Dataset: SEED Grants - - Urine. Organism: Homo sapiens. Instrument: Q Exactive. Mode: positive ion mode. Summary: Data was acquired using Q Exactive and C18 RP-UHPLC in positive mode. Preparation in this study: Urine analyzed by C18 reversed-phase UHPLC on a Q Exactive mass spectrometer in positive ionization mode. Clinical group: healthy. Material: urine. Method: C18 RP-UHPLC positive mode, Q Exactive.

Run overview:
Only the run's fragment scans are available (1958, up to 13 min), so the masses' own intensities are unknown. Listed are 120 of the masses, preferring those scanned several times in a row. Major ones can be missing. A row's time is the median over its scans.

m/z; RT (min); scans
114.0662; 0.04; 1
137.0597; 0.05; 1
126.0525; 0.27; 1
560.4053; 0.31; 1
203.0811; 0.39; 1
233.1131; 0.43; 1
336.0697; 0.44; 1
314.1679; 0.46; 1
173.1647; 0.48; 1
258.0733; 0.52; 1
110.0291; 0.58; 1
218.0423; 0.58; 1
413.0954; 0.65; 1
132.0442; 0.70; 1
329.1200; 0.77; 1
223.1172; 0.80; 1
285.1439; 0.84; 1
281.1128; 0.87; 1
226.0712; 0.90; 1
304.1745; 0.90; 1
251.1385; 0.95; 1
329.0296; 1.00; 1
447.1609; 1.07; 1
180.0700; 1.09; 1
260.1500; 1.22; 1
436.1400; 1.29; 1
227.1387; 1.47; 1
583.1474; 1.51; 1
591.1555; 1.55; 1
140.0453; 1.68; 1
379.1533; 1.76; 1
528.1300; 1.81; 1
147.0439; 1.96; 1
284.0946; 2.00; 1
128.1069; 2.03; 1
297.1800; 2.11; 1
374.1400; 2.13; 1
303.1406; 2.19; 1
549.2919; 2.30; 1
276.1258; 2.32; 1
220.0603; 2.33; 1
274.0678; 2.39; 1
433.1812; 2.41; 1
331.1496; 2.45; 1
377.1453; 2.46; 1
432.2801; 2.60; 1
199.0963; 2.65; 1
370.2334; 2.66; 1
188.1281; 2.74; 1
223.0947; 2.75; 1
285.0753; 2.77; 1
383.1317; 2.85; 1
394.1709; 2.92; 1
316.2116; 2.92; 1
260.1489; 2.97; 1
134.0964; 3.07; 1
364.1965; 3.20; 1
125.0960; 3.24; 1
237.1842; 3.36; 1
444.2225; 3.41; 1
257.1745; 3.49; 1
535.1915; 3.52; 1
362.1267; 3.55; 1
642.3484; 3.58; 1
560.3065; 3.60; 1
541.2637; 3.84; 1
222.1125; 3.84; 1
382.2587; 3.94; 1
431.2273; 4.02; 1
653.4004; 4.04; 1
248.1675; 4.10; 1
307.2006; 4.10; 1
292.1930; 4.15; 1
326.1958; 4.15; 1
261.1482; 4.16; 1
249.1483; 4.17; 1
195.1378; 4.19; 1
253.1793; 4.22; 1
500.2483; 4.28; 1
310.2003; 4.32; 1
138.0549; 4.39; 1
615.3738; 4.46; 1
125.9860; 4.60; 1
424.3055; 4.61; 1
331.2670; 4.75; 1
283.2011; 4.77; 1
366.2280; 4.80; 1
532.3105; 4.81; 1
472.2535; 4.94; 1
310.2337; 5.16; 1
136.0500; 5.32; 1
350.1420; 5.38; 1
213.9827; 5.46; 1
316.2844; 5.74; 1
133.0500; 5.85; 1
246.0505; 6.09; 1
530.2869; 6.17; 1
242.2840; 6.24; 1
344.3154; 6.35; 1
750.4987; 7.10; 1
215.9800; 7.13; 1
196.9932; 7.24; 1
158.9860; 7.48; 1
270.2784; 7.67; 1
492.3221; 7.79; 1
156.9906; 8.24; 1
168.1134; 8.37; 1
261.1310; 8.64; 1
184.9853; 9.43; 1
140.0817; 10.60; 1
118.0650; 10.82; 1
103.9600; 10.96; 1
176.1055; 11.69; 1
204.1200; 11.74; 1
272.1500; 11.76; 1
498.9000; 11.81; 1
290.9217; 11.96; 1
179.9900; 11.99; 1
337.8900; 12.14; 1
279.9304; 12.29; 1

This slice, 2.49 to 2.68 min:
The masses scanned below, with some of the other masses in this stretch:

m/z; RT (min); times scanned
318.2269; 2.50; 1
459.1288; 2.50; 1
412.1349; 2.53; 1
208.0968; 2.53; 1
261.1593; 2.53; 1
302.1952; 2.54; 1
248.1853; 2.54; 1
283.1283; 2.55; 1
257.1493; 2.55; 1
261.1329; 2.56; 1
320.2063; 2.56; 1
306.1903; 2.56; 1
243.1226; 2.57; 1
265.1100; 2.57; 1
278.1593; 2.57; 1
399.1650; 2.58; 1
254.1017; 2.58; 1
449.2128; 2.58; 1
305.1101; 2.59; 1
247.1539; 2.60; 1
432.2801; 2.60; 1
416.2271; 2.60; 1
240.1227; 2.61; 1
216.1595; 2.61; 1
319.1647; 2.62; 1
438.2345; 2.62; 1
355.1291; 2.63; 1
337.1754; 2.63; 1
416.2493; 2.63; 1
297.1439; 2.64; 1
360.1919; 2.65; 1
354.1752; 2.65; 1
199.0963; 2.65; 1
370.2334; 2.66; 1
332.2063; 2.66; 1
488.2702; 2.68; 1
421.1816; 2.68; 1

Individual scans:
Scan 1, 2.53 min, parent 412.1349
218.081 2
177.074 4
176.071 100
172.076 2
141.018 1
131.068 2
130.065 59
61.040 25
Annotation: Formula candidates: C17H22N3O9+, score 0.88. Top candidate: [M+H]+ of C17H21N3O9. Under C17H22N3O9+: fragments: 176.071 C10H10NO2+, 130.065 C9H8N+.

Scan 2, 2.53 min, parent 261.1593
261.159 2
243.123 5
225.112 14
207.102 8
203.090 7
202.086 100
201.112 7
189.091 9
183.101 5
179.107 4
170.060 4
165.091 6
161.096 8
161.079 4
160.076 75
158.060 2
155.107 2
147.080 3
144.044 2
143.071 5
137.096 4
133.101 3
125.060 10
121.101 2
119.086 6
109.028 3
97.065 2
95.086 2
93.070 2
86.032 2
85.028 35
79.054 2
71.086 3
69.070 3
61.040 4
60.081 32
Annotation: Likely COC(=O)C(Cc1c[nH]c2ccccc12)[N+](C)(C)C (C15H21N2O2, [M]+).
Annotated peaks:
  261.159 C15H21N2O2+ (precursor)
  202.086 C12H12NO2+
  189.091 C12H13O2+
  179.107 C11H15O2+
  165.091 C10H13O2+
  161.096 C11H13O+
  160.076 C10H10NO+
  125.060 C7H9O2+
  119.086 C9H11+
  85.028 C4H5O2+
  60.081 C3H10N+ protonated trimethylamine
Candidates for C15H21N2O2 [M]+, with the chance of each:
  COC(=O)C(Cc1c[nH]c2ccccc12)[N+](C)(C)C (0.72)
  not listed (0.28)

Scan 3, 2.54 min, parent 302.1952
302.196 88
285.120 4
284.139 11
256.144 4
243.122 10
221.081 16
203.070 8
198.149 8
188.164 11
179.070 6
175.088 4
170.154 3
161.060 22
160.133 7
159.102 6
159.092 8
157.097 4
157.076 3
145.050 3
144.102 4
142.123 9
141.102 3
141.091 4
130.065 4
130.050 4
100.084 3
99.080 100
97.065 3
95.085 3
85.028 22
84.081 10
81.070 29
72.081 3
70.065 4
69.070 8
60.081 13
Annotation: Ion formula probably C15H28NO5+.
Annotated peaks:
  302.196 C15H28NO5+ (precursor)
  243.122 C12H19O5+
  198.149 C11H20NO2+
  188.164 C10H22NO2+
  161.060 C10H9O2+
  160.133 C8H18NO2+
  159.102 C8H15O3+
  144.102 C7H14NO2+
  142.123 C8H16NO+
  141.091 C8H13O2+
  99.080 C6H11O+
  85.028 C4H5O2+
  84.081 C5H10N+
  81.070 C6H9+
  69.070 C5H9+
  60.081 C3H10N+

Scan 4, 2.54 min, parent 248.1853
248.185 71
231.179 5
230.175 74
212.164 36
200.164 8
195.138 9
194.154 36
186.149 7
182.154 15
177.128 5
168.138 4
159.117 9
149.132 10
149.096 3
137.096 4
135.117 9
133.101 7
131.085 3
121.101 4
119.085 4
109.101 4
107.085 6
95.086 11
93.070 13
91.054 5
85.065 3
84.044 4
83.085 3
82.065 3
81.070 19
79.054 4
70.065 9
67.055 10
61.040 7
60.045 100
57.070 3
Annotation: A weak lead: SPB 12:1;O4, C12H25NO4, [M+H]+.
Annotated peaks:
  248.185 C12H26NO4+ (precursor)
  230.175 C12H24NO3+
  212.164 C12H22NO2+
  200.164 C11H22NO2+
  195.138 C12H19O2+
  194.154 C12H20NO+
  186.149 C10H20NO2+
  182.154 C11H20NO+
  177.128 C12H17O+
  159.117 C12H15+
  149.132 C11H17+
  135.117 C10H15+
  133.101 C10H13+
  121.101 C9H13+
  107.085 C8H11+
  95.086 C7H11+
  93.070 C7H9+
  91.054 C7H7+
  81.070 C6H9+
  79.054 C6H7+
  70.065 C4H8N+
  67.055 C5H7+
  60.045 C2H6NO+

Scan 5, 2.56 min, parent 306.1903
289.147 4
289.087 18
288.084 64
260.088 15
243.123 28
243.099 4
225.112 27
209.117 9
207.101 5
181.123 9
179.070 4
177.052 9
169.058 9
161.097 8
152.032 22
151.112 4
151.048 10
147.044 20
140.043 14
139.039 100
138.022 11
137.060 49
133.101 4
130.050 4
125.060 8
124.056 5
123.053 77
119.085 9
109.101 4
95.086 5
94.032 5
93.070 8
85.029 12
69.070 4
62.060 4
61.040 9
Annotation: Ion formula probably C14H28NO6+. Another ion of the same compound would help confirm this.
Annotated peaks:
  243.123 C12H19O5+
  225.112 C12H17O4+
  209.117 C12H17O3+
  207.101 C12H15O3+
  181.123 C11H17O2+
  161.097 C11H13O+
  151.112 C10H15O+
  147.044 C9H7O2+
  139.039 C7H7O3+
  137.060 C8H9O2+
  133.101 C10H13+
  130.050 C5H8NO3+
  119.085 C9H11+
  95.086 C7H11+
  93.070 C7H9+
  85.029 C4H5O2+
  69.070 C5H9+

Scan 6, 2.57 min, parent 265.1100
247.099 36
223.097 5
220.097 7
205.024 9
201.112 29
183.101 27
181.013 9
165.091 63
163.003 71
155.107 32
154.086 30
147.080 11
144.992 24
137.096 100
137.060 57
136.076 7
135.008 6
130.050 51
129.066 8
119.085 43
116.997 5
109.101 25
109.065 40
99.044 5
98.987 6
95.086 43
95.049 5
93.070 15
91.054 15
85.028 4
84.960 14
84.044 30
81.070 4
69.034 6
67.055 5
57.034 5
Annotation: Mass differences fit H2O to 247.099. Fragments with one fitting formula: 155.107 C9H15O2+, 137.096 C9H13O+, 136.076 C8H10NO+, 119.085 C9H11+, 109.101 C8H13+, 109.065 C7H9O+, 95.086 C7H11+, 93.070 C7H9+, 91.054 C7H7+, 84.044 C4H6NO+, 69.034 C4H5O+. Often a marker: 91.054 (benzyl or tropylium), 84.044 (glutamate or glutamine fragment); isomers are possible.

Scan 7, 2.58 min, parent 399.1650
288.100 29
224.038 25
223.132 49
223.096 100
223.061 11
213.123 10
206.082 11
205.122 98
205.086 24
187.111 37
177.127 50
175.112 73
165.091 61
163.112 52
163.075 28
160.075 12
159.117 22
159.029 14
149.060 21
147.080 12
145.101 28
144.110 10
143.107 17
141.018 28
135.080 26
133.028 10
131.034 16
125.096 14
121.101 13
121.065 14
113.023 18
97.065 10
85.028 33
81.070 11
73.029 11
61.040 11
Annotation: Ion formula probably C19H27O9+.
Annotated peaks:
  288.100 C16H16O5+•
  223.132 C13H19O3+
  223.096 C12H15O4+
  223.061 C11H11O5+
  205.122 C13H17O2+
  205.086 C12H13O3+
  187.111 C13H15O+
  177.127 C12H17O+
  175.112 C12H15O+
  165.091 C10H13O2+
  163.112 C11H15O+
  163.075 C10H11O2+
  159.117 C12H15+
  159.029 C6H7O5+
  149.060 C9H9O2+
  147.080 C10H11O+
  145.101 C11H13+
  143.107 C8H15O2+
  141.018 C6H5O4+
  135.080 C9H11O+
  133.028 C8H5O2+
  131.034 C5H7O4+
  125.096 C8H13O+
  121.101 C9H13+
  121.065 C8H9O+
  113.023 C5H5O3+
  97.065 C6H9O+
  85.028 C4H5O2+
  81.070 C6H9+
  73.029 C3H5O2+

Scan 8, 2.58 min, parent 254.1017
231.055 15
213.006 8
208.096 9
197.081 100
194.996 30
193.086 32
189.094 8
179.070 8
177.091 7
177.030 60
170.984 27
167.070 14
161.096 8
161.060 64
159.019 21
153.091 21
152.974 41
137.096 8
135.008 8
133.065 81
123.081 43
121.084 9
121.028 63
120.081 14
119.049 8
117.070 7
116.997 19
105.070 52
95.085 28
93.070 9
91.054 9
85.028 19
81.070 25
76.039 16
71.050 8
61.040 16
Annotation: Likely formula C12H15NO5 ([M+H]+, ion C12H16NO5+).
Annotated peaks:
  208.096 C11H14NO3+
  197.081 C10H13O4+
  193.086 C11H13O3+
  179.070 C10H11O3+
  177.091 C11H13O2+
  167.070 C9H11O3+
  161.096 C11H13O+
  161.060 C10H9O2+
  153.091 C9H13O2+
  137.096 C9H13O+
  133.065 C9H9O+
  123.081 C8H11O+
  121.028 C7H5O2+
  120.081 C8H10N+
  119.049 C8H7O+
  117.070 C9H9+
  105.070 C8H9+
  95.085 C7H11+
  93.070 C7H9+
  91.054 C7H7+
  85.028 C4H5O2+
  81.070 C6H9+
  76.039 C2H6NO2+
  71.050 C4H7O+

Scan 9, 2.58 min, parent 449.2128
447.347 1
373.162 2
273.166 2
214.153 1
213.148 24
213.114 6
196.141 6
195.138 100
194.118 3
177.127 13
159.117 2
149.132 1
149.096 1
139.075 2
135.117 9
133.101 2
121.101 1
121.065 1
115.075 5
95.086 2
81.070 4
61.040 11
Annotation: Fragments with one fitting formula: 135.117 C10H15+, 115.075 C6H11O2+.

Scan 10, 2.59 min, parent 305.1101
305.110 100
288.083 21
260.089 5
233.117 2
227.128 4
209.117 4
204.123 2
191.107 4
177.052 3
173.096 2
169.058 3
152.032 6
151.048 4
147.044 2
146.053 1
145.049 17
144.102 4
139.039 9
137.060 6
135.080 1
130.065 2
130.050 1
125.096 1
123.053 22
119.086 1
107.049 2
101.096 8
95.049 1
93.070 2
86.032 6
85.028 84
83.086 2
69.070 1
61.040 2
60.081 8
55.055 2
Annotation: Likely formula C13H18N2O5 ([M+Na]+, ion C13H18N2NaO5+). Class: Carboxylic acids and derivatives.
Annotated peaks:
  305.110 C13H18N2NaO5+ (precursor)
  288.083 C13H15NNaO5+
  260.089 C12H15NNaO4+
  209.117 C12H17O3+
  191.107 C12H15O2+
  177.052 C8H10NaO3+
  152.032 C5H7NNaO3+
  151.048 C5H8N2NaO2+
  145.049 C6H9O4+
  144.102 C7H14NO2+
  139.039 C7H7O3+
  137.060 C8H9O2+
  123.053 C4H8N2NaO+
  101.096 C6H13O+
  85.028 C4H5O2+
  60.081 C3H10N+

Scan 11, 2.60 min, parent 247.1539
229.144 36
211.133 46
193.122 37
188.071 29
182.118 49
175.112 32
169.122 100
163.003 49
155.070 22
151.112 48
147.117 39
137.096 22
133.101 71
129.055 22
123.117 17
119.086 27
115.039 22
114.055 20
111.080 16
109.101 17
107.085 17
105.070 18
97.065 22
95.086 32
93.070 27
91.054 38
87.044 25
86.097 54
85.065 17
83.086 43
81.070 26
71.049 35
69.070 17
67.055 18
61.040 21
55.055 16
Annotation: Mass differences fit H2O to 229.144, 2 H2O to 211.133, 3 H2O to 193.122. Fragments with one fitting formula: 169.122 C10H17O2+, 129.055 C6H9O3+, 123.117 C9H15+, 115.039 C5H7O3+, 111.080 C7H11O+, 109.101 C8H13+, 97.065 C6H9O+, 95.086 C7H11+, 87.044 C4H7O2+, 86.097 C5H12N+, 85.065 C5H9O+, 83.086 C6H11+, 81.070 C6H9+, 71.049 C4H7O+, 69.070 C5H9+, 67.055 C5H7+, 55.055 C4H7+. Often a marker: 86.097 (leucine or isoleucine immonium); isomers are possible.

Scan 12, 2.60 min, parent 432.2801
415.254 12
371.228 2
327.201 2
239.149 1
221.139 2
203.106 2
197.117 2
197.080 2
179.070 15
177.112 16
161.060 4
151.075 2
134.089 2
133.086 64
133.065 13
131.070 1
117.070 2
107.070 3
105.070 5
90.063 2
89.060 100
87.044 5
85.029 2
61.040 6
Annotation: Likely Nonaethylene glycol, OCCOCCOCCOCCOCCOCCOCCOCCOCCO (C18H38O10, [M+NH4]+). Class: Organooxygen compounds.
Annotated peaks:
  415.254 C18H39O10+
  179.070 C10H11O3+
  177.112 C8H17O4+
  133.086 C6H13O3+
  133.065 C9H9O+
  105.070 C8H9+
  89.060 C4H9O2+
  87.044 C4H7O2+
Candidates for C18H38O10 [M+NH4]+, with the chance of each:
  Nonaethylene glycol, OCCOCCOCCOCCOCCOCCOCCOCCOCCO (0.76)
  not listed (0.24)

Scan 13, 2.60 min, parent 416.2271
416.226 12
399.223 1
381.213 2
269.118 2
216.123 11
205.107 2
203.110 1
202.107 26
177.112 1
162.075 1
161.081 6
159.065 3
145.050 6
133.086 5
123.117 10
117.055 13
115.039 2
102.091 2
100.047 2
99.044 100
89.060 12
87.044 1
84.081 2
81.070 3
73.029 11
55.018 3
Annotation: Ion formula probably C20H34NO8+.
Annotated peaks:
  416.226 C20H34NO8+ (precursor)
  216.123 C10H18NO4+
  202.107 C9H16NO4+
  161.081 C7H13O4+
  145.050 C6H9O4+
  133.086 C6H13O3+
  123.117 C9H15+
  117.055 C5H9O3+
  99.044 C5H7O2+
  89.060 C4H9O2+
  73.029 C3H5O2+

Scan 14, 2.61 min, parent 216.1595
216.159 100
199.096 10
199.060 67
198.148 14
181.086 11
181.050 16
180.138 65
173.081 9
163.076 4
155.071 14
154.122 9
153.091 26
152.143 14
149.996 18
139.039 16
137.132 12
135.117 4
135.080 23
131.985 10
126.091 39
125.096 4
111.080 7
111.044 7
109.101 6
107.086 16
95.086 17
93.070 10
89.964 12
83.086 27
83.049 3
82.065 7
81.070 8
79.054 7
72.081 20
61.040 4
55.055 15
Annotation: Likely formula C11H21NO3 ([M+H]+, ion C11H22NO3+).
Annotated peaks:
  216.159 C11H22NO3+ (precursor)
  198.148 C11H20NO2+
  180.138 C11H18NO+
  154.122 C9H16NO+
  153.091 C9H13O2+
  152.143 C10H18N+
  137.132 C10H17+
  135.117 C10H15+
  135.080 C9H11O+
  126.091 C7H12NO+
  125.096 C8H13O+
  111.080 C7H11O+
  111.044 C6H7O2+
  109.101 C8H13+
  107.086 C8H11+
  95.086 C7H11+
  93.070 C7H9+
  83.086 C6H11+
  83.049 C5H7O+
  82.065 C5H8N+
  81.070 C6H9+
  79.054 C6H7+
  72.081 C4H10N+
  55.055 C4H7+

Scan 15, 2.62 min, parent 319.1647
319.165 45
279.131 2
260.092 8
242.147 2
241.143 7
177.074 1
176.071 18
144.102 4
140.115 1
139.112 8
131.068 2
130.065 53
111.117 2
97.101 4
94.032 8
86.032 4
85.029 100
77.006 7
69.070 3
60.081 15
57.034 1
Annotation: Likely C[N+](C)(C)CC(CC(=O)[O-])OC(=O)Cc1c[nH]c2ccccc12 (C17H22N2O4, [M+H]+).
Annotated peaks:
  319.165 C17H23N2O4+ (precursor)
  260.092 C14H14NO4+
  241.143 C13H21O4+
  176.071 C10H10NO2+
  144.102 C7H14NO2+
  139.112 C9H15O+
  130.065 C9H8N+ indolylmethyl (quinolinium)
  85.029 C4H5O2+ acylcarnitine marker
  60.081 C3H10N+ protonated trimethylamine
Candidates for C17H22N2O4 [M+H]+, with the chance of each:
  C[N+](C)(C)CC(CC(=O)[O-])OC(=O)Cc1c[nH]c2ccccc12 (0.72)
  not listed (0.28)

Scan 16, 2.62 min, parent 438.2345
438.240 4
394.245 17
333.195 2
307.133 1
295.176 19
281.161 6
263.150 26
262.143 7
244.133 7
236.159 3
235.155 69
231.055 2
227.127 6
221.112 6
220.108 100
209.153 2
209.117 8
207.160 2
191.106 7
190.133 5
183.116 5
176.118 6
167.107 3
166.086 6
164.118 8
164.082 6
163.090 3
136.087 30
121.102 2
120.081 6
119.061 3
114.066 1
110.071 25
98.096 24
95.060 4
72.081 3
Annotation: Likely formula C10H14N2O3 ([2M+NH4]+, ion C20H32N5O6+). Class: Carboxylic acids and derivatives. Another ion of the same compound would help confirm this.
Annotated peaks:
  394.245 C19H32N5O4+
  295.176 C14H23N4O3+
  281.161 C13H21N4O3+
  263.150 C13H19N4O2+
  262.143 C15H20NO3+
  244.133 C15H18NO2+
  235.155 C12H19N4O+
  227.127 C12H19O4+
  220.108 C11H14N3O2+
  209.117 C12H17O3+
  191.106 C12H15O2+
  190.133 C11H16N3+
  183.116 C14H15+
  176.118 C10H14N3+
  166.086 C9H12NO2+
  164.118 C9H14N3+
  164.082 C8H10N3O+
  136.087 C7H10N3+
  120.081 C8H10N+
  110.071 C5H8N3+
  98.096 C6H12N+

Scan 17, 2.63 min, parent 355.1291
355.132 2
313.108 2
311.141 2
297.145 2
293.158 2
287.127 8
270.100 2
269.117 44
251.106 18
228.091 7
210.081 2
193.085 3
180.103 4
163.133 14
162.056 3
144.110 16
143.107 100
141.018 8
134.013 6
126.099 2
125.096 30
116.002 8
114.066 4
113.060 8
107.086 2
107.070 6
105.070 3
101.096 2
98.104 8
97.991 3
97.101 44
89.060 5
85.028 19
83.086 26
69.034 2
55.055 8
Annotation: Likely calcium adduct ion: CaC13H23N4O5+.

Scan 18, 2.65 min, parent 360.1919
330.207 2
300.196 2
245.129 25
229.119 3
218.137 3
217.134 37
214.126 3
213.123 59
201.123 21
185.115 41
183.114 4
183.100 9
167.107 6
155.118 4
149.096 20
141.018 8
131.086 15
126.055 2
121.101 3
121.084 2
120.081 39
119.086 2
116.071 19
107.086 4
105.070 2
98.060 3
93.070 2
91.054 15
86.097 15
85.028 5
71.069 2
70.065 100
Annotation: Likely Phe-Pro-Pro, NC(Cc1ccccc1)C(=O)N1CCCC1C(=O)N1CCCC1C(=O)O or a close isomer (C19H25N3O4, [M+H]+). Class: Polypeptides.
Annotated peaks:
  245.129 C14H17N2O2+
  217.134 C13H17N2O+
  213.123 C10H17N2O3+
  201.123 C9H17N2O3+
  183.114 C9H15N2O2+
  167.107 C10H15O2+
  155.118 C8H15N2O+
  149.096 C10H13O+
  141.018 C6H5O4+
  131.086 C10H11+
  120.081 C8H10N+
  116.071 C5H10NO2+
  91.054 C7H7+
  86.097 C5H12N+
  85.028 C4H5O2+
  70.065 C4H8N+

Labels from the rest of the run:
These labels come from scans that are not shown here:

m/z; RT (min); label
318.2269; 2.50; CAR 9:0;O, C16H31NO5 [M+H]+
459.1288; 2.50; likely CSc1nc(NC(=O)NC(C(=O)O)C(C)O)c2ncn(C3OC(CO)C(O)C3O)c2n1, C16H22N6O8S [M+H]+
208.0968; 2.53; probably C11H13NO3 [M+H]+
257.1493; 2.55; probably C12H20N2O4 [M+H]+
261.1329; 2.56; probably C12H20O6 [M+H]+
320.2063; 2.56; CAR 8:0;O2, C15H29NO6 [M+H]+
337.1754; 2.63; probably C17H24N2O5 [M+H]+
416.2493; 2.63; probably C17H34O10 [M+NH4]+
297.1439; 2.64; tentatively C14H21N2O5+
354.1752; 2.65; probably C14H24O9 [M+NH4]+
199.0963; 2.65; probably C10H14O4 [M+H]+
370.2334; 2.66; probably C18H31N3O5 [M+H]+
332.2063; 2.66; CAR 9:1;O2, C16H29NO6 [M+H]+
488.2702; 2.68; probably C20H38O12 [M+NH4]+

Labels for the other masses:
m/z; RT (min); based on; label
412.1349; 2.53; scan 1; unlabelled
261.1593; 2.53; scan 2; likely COC(=O)C(Cc1c[nH]c2ccccc12)[N+](C)(C)C, C15H21N2O2 [M]+
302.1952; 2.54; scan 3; tentatively C15H28NO5+
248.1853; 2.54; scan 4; tentatively SPB 12:1;O4, C12H25NO4 [M+H]+
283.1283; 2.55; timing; probably [M+H]+ of the molecule that gives 305.1101 (C13H18N2O5)
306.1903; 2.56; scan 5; tentatively C14H28NO6+
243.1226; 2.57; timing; probably [M+H-H2O]+ of the molecule that gives 261.1329 (C12H20O6)
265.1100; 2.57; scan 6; unlabelled
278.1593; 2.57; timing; probably [M+NH4]+ of the molecule that gives 261.1329 (C12H20O6)
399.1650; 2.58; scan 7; tentatively C19H27O9+
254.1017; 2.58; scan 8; probably C12H15NO5 [M+H]+
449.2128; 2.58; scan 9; unlabelled
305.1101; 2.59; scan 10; probably C13H18N2O5 [M+Na]+
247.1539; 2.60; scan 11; unlabelled
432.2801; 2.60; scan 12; likely Nonaethylene glycol, C18H38O10 [M+NH4]+, usually a lab contaminant
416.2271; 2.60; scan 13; tentatively C20H34NO8+
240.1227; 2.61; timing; probably [M+H-NH3]+ of the molecule that gives 257.1493 (C12H20N2O4)
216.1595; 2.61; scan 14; probably C11H21NO3 [M+H]+
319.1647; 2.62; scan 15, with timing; likely C[N+](C)(C)CC(CC(=O)[O-])OC(=O)Cc1c[nH]c2ccccc12, C17H22N2O4 [M+H]+, though it may just be [M+H-H2O]+ of the molecule that gives 337.1754 (C17H24N2O5)
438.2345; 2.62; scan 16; probably C10H14N2O3 [2M+NH4]+
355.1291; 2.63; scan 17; probably a calcium adduct ion
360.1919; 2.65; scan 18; likely Phe-Pro-Pro or an isomer, C19H25N3O4 [M+H]+
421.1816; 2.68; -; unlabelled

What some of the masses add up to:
- At 2.55 min, 2 masses probably come from one molecule, C12H20N2O4: 257.1493 [M+H]+ and 240.1227 [M+H-NH3]+.
- At 2.56 min, 3 masses probably come from one molecule, C12H20O6: 261.1329 [M+H]+, 278.1593 [M+NH4]+ and 243.1226 [M+H-H2O]+.
- At 2.59 min, 2 masses probably come from one molecule, C13H18N2O5: 305.1101 [M+Na]+ and 283.1283 [M+H]+.